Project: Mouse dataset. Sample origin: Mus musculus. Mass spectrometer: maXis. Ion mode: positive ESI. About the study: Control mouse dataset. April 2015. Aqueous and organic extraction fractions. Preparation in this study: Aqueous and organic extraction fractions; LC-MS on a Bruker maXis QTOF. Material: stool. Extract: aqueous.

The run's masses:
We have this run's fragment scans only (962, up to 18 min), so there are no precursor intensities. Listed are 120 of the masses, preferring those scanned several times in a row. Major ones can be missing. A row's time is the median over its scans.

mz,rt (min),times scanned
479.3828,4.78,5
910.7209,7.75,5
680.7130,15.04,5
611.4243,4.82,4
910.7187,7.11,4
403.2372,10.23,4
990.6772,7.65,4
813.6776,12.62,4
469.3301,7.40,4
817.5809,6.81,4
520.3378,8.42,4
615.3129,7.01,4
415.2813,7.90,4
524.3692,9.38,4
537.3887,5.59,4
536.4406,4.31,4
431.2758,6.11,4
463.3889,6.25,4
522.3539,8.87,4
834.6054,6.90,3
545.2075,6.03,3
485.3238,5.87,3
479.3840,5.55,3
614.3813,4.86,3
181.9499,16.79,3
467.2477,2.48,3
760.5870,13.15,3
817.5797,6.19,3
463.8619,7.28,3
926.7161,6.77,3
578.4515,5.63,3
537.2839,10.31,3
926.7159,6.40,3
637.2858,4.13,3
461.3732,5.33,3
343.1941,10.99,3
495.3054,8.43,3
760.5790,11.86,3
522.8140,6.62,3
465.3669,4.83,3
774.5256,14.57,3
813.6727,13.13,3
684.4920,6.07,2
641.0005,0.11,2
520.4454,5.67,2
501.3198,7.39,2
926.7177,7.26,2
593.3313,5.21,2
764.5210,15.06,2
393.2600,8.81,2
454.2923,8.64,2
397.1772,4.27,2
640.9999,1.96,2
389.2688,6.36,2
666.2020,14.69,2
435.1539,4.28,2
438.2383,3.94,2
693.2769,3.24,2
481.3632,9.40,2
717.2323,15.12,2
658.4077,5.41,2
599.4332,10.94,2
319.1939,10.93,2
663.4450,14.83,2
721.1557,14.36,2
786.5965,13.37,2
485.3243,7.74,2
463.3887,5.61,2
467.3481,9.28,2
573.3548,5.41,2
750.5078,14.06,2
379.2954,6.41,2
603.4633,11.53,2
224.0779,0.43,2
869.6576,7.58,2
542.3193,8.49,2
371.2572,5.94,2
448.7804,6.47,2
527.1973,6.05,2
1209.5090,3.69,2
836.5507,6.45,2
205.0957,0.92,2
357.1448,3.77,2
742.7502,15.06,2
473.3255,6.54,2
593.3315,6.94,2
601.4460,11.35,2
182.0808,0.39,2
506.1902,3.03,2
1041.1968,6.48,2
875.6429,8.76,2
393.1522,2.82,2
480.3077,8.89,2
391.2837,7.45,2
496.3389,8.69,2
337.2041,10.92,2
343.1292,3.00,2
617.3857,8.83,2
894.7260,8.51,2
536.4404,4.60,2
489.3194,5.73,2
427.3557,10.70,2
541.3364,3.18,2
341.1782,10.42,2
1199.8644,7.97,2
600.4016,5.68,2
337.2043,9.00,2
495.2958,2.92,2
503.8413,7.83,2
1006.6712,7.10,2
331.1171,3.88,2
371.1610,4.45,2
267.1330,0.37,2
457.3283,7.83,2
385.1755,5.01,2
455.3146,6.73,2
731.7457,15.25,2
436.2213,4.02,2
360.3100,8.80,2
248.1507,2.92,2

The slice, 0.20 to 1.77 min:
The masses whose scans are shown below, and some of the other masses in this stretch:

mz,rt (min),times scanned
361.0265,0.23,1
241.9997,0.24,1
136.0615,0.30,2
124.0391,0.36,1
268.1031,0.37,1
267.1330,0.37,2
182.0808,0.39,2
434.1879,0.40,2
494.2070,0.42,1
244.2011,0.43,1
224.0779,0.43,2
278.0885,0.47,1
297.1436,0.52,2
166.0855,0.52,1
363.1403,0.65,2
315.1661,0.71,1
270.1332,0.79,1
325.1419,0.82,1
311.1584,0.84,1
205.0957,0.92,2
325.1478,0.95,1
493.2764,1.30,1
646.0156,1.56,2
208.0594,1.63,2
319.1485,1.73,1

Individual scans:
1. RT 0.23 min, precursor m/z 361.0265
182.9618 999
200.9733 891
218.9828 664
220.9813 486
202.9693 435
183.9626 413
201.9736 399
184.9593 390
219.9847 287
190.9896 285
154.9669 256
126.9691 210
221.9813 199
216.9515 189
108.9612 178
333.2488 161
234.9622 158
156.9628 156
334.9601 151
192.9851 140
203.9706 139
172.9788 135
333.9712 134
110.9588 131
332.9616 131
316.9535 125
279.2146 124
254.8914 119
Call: Reads as inorganic or metal-containing ion. Estimated probability 0.80.

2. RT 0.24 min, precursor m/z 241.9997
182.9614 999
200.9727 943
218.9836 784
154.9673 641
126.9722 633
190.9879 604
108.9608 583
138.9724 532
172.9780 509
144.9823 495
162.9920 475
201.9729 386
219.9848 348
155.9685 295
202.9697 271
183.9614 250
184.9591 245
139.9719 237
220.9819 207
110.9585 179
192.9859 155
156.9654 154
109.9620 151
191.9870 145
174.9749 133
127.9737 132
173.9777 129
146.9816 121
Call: Reads as inorganic or metal-containing ion. Estimated probability 0.80.

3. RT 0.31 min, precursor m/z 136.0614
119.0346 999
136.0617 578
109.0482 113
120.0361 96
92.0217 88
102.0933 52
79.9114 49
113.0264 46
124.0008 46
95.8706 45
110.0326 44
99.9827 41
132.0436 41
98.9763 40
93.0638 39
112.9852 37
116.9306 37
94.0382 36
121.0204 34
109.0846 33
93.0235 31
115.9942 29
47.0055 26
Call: The ion is C5H6N5+. Estimated probability 1.00.
Annotated peaks: 136.0617: C5H6N5+ (precursor); 119.0346: C5H3N4+ loss of NH3

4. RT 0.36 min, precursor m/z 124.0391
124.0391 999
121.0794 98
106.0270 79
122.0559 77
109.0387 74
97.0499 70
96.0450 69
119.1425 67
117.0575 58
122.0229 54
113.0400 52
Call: Likely formula C6H5NO2 ([M+H]+, ion C6H6NO2+).

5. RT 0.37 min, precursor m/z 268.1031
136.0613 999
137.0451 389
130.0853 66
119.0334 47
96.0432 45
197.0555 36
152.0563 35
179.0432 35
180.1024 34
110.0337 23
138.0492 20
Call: [M+H]+ of C10H13N5O4, probably Adenosine, Nc1ncnc2c1ncn2C1OC(CO)C(O)C1O. Estimated probability 0.76. Likely class: Purine nucleosides.
Structure candidates for C10H13N5O4 [M+H]+, most likely first: Adenosine, Nc1ncnc2c1ncn2C1OC(CO)C(O)C1O (76%); something else (24%)
Annotated peaks: 137.0451: C5H5N4O+ loss of C5H9NO3; 136.0613: C5H6N5+ protonated adenine; 130.0853: C6H12NO2+ loss of C4H2N4O2; 119.0334: C4H7O4+ loss of C6H7N5; 96.0432: C5H6NO+ loss of C5H8N4O3

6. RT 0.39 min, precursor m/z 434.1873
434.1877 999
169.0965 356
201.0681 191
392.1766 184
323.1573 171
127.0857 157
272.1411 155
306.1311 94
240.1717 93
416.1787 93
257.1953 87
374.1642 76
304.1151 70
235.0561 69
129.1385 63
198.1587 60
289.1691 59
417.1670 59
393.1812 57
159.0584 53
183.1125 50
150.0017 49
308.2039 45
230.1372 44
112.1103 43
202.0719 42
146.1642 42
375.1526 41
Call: Likely formula C17H31N5O4S2 ([M+H]+, ion C17H32N5O4S2+). Estimated probability 0.83.
Annotated peaks: 434.1877: C17H32N5O4S2+ (precursor); 416.1787: C17H30N5O3S2+ loss of H2O; 392.1766: C15H30N5O3S2+ loss of C2H2O; 375.1526: C15H27N4O3S2+ loss of C2H5NO; 374.1642: C15H28N5O2S2+ loss of C2H4O2; 289.1691: C12H25N4O2S+ loss of C5H7NO2S; 272.1411: C12H22N3O2S+ loss of C5H10N2O2S; 257.1953: C12H25N4O2+ loss of C5H7NO2S2; 198.1587: C10H20N3O+; 183.1125: C9H15N2O2+; 169.0965: C8H13N2O2+; 159.0584: C6H11N2OS+; 146.1642: C7H20N3+; 129.1385: C7H17N2+; 127.0857: C6H11N2O+

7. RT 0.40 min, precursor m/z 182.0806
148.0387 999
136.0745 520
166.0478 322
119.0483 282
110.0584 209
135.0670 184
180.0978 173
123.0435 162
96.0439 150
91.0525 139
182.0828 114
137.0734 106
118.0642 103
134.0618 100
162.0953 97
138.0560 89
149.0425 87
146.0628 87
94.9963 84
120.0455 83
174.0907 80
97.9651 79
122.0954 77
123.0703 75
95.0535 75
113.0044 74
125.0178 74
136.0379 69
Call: Likely formula C9H11NO3 ([M+H]+, ion C9H12NO3+). Estimated probability 0.91.
Annotated peaks: 166.0478: C8H8NO3+ loss of CH4; 148.0387: C8H6NO2+; 136.0745: C8H10NO+ loss of CH2O2; 136.0379: C7H6NO2+ loss of C2H6O; 135.0670: C8H9NO+•; 123.0435: C7H7O2+ loss of C2H5NO; 119.0483: C8H7O+ loss of CH5NO2; 118.0642: C8H8N+ loss of CH2O2 + H2O; 110.0584: C6H8NO+ loss of C3H4O2; 96.0439: C5H6NO+ loss of C4H6O2

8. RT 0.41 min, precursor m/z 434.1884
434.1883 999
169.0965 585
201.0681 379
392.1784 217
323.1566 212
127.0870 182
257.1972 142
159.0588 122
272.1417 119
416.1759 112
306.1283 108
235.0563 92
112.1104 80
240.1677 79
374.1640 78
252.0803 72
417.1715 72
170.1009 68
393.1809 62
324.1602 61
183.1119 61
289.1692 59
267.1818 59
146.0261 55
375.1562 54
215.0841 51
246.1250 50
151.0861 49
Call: Likely formula C17H31N5O4S2 ([M+H]+, ion C17H32N5O4S2+). Estimated probability 0.83. Likely class: Carboxylic acids and derivatives.
Annotated peaks: 434.1883: C17H32N5O4S2+ (precursor); 416.1759: C17H30N5O3S2+ loss of H2O; 392.1784: C15H30N5O3S2+ loss of C2H2O; 374.1640: C15H28N5O2S2+ loss of C2H4O2; 323.1566: C12H27N4O2S2+ loss of C5H5NO2; 306.1283: C12H24N3O2S2+ loss of C5H8N2O2; 289.1692: C12H25N4O2S+ loss of C5H7NO2S; 272.1417: C12H22N3O2S+ loss of C5H10N2O2S; 257.1972: C12H25N4O2+ loss of C5H7NO2S2; 246.1250: C10H20N3O2S+ loss of C7H12N2O2S; 240.1677: C12H22N3O2+ loss of C5H10N2O2S2; 183.1119: C9H15N2O2+; 169.0965: C8H13N2O2+; 159.0588: C6H11N2OS+; 151.0861: C8H11N2O+; 146.0261: C5H8NO2S+; 127.0870: C6H11N2O+; 112.1104: C7H14N+

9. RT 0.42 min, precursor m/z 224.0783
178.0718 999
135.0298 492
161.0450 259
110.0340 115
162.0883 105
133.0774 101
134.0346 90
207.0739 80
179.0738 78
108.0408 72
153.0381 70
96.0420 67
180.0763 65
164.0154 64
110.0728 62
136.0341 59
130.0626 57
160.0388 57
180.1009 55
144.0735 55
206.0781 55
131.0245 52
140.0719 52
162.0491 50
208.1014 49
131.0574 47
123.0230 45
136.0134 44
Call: Best ion formula, uncertain: C8H10N5O3+. Estimated probability 0.55.
Structure candidates for C8H9N5O3 [M+H]+, most likely first: 2-[(6-oxo-1,7-dihydropurin-2-yl)amino]propanoic acid, CC(Nc1nc2nc[nH]c2c(=O)[nH]1)C(=O)O (39%); something else (61%)
Annotated peaks: 178.0718: C7H8N5O+ loss of CH2O2; 161.0450: C7H5N4O+ loss of CH5NO2; 135.0298: C5H3N4O+ loss of C3H7NO2; 134.0346: C6H4N3O+ loss of C2H6N2O2; 110.0340: C4H4N3O+ loss of C4H6N2O2

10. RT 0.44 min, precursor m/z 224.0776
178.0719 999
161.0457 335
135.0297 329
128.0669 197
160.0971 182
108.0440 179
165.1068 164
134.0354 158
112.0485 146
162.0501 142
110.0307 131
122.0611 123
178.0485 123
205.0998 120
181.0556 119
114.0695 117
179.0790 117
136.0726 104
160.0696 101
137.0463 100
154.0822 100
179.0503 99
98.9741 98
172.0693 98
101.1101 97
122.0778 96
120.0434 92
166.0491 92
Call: Best ion formula, uncertain: C8H10N5O3+. Estimated probability 0.55.
Structure candidates for C8H9N5O3 [M+H]+, most likely first: 2-[(6-oxo-1,7-dihydropurin-2-yl)amino]propanoic acid, CC(Nc1nc2nc[nH]c2c(=O)[nH]1)C(=O)O (39%); something else (61%)
Annotated peaks: 179.0790: C7H9N5O+•; 178.0719: C7H8N5O+ loss of CH2O2; 178.0485: C7H6N4O2+•; 161.0457: C7H5N4O+ loss of CH5NO2; 136.0726: C6H8N4+•; 135.0297: C5H3N4O+ loss of C3H7NO2; 134.0354: C6H4N3O+ loss of C2H6N2O2; 108.0440: C6H6NO+ loss of C2H4N4O2

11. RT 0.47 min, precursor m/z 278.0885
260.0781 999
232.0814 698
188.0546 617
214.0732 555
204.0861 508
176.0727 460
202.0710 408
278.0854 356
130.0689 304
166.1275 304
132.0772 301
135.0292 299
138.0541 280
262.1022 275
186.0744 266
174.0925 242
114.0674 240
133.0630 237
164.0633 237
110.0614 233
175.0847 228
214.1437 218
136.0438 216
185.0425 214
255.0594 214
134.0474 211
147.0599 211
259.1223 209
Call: Neutral losses: H2O to 260.0781, CH2O2 to 232.0814, CH2O2 + H2O to 214.0732.

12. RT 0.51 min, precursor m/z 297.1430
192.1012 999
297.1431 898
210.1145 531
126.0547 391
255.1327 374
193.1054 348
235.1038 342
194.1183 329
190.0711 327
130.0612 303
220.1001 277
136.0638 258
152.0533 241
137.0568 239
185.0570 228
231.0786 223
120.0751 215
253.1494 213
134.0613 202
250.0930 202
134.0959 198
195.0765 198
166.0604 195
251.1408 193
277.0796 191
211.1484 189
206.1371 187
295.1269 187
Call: Best ion formula, uncertain: C14H21N2O5+. A better scan would help confirm this.

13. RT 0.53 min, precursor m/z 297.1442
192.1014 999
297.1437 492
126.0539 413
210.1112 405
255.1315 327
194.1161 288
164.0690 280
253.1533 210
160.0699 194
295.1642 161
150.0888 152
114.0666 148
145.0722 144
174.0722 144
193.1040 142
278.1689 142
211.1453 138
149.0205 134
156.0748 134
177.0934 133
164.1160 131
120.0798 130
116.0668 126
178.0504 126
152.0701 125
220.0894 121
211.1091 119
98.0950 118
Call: Best ion formula, uncertain: C14H21N2O5+. A better scan would help confirm this. Estimated probability 0.71.
Annotated peaks: 297.1437: C14H21N2O5+ (precursor); 255.1315: C12H19N2O4+ loss of C2H2O; 253.1533: C13H21N2O3+ loss of CO2; 210.1112: C11H16NO3+ loss of C3H5NO2; 194.1161: C11H16NO2+ loss of C3H5NO3; 192.1014: C11H14NO2+ loss of C3H7NO3; 178.0504: C9H8NO3+ loss of C5H13NO2; 164.0690: C9H10NO2+ loss of C5H11NO3; 152.0701: C8H10NO2+ loss of C6H11NO3; 126.0539: C6H8NO2+ loss of C8H13NO3; 120.0798: C8H10N+ loss of C6H11NO5; 98.0950: C6H12N+ loss of C8H9NO5

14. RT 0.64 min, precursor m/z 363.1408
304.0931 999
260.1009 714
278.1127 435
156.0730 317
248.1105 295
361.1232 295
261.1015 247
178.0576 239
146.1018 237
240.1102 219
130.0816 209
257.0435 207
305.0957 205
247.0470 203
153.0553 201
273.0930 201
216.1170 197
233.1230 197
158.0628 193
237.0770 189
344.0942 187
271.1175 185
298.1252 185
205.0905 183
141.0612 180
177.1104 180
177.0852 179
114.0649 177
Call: Small ions: 114.0649 C4H8N3O+. Formula candidates: C15H19N6O5+, score 0.09.

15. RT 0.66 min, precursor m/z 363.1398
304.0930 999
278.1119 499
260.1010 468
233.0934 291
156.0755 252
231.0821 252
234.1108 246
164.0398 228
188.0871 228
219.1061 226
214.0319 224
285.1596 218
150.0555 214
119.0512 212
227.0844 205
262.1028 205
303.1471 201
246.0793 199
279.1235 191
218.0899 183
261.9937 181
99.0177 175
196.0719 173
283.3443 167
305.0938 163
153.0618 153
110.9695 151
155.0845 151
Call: Small ions: 155.0845 C12H11+, 99.0177 C3H3N2O2+.

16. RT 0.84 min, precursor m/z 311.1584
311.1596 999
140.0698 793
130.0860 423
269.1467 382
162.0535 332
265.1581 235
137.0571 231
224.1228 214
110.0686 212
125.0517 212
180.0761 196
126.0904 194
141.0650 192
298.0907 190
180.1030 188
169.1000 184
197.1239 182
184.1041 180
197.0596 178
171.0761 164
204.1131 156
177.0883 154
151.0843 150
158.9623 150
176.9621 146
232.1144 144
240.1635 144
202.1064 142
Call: Neutral losses: C2H2O to 269.1467. Formula candidates: C15H23N2O5+, score 0.11.

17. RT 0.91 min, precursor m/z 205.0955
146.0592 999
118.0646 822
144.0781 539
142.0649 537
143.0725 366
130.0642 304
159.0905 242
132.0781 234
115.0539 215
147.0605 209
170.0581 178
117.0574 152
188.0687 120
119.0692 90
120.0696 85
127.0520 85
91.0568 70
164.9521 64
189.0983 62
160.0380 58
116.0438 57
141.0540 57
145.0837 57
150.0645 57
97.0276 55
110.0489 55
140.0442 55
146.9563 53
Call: Tentatively Tryptophan, NC(Cc1c[nH]c2ccccc12)C(=O)O (C11H12N2O2, [M+H]+). Estimated probability 0.69. Likely class: Indoles and derivatives.
Structure candidates for C11H12N2O2 [M+H]+, most likely first: Tryptophan, NC(Cc1c[nH]c2ccccc12)C(=O)O (69%); something else (31%)
Annotated peaks: 188.0687: C11H10NO2+ loss of NH3; 170.0581: C11H8NO+ loss of H2O + NH3; 160.0380: C9H6NO2+ loss of C2H7N; 159.0905: C10H11N2+ loss of CH2O2; 146.0592: C9H8NO+ loss of C2H5NO; 143.0725: C10H9N+•; 142.0649: C10H8N+ loss of CH5NO2; 130.0642: C9H8N+ loss of C2H5NO2; 118.0646: C8H8N+ loss of C3H5NO2; 117.0574: C8H7N+•; 115.0539: C9H7+ loss of C2H6N2O2; 97.0276: C5H5O2+ loss of C6H8N2

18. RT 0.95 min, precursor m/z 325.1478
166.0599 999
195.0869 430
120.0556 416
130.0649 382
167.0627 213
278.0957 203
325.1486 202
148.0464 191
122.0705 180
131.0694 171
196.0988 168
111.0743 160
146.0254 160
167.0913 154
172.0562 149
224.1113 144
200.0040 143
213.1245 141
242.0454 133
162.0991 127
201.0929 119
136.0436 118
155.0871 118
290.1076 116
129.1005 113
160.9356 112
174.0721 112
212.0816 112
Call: Neutral losses: C8H13NO5 to 122.0705. Small ions: 130.0649 C9H8N+.

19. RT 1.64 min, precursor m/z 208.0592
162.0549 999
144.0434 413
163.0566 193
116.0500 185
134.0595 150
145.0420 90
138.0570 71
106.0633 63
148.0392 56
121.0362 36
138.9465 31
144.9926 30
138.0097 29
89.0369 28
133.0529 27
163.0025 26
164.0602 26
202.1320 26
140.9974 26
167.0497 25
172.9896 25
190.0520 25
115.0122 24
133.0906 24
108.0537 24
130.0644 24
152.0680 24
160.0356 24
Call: Likely formula C10H9NO4 ([M+H]+, ion C10H10NO4+). Estimated probability 0.96. Likely class: Indoles and derivatives.
Structure candidates for C10H9NO4 [M+H]+, most likely first: 2-(7-hydroxy-2-oxo-1,3-dihydroindol-3-yl)acetic acid, O=C(O)CC1C(=O)Nc2c(O)cccc21 (14%); 2-(6-hydroxy-2-oxo-1,3-dihydroindol-3-yl)acetic acid, O=C(O)CC1C(=O)Nc2cc(O)ccc21 (5%); 2-(5-hydroxy-2-oxo-1,3-dihydroindol-3-yl)acetic acid, O=C(O)CC1C(=O)Nc2ccc(O)cc21 (in silico) (3%); something else (78%)
Annotated peaks: 162.0549: C9H8NO2+ loss of CH2O2; 148.0392: C8H6NO2+ loss of C2H4O2; 144.0434: C9H6NO+ loss of CH2O2 + H2O; 134.0595: C8H8NO+ loss of C2H2O3; 116.0500: C8H6N+ loss of C2H4O4

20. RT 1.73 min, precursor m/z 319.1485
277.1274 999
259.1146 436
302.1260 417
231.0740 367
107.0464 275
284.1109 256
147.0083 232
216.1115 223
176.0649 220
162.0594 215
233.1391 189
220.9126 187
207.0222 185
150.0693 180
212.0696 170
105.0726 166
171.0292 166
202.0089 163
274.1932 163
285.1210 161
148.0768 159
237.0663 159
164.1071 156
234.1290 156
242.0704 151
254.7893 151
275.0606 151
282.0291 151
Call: Neutral losses: H2O + NH3 to 284.1109. Small ions: 164.1071 C10H14NO+.

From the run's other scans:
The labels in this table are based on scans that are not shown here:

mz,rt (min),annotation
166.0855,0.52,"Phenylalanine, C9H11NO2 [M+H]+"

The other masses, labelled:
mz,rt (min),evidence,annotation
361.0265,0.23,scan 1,probably an inorganic or metal-containing ion
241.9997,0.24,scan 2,probably an inorganic or metal-containing ion
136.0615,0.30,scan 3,C5H6N5+
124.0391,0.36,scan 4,probably C6H5NO2 [M+H]+
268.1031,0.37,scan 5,"likely Adenosine, C10H13N5O4 [M+H]+"
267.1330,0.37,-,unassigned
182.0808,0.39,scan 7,probably C9H11NO3 [M+H]+
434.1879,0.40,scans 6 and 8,probably C17H31N5O4S2 [M+H]+
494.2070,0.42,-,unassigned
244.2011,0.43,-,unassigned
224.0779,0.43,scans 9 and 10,tentatively C8H10N5O3+
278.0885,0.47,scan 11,unassigned
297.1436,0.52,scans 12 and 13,tentatively C14H21N2O5+
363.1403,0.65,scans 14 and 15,unassigned
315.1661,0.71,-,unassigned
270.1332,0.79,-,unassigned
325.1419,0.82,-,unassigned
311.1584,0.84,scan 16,unassigned
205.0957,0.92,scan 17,"tentatively Tryptophan, C11H12N2O2 [M+H]+"
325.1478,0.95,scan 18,unassigned
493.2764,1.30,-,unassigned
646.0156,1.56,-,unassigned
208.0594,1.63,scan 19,probably C10H9NO4 [M+H]+
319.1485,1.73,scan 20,unassigned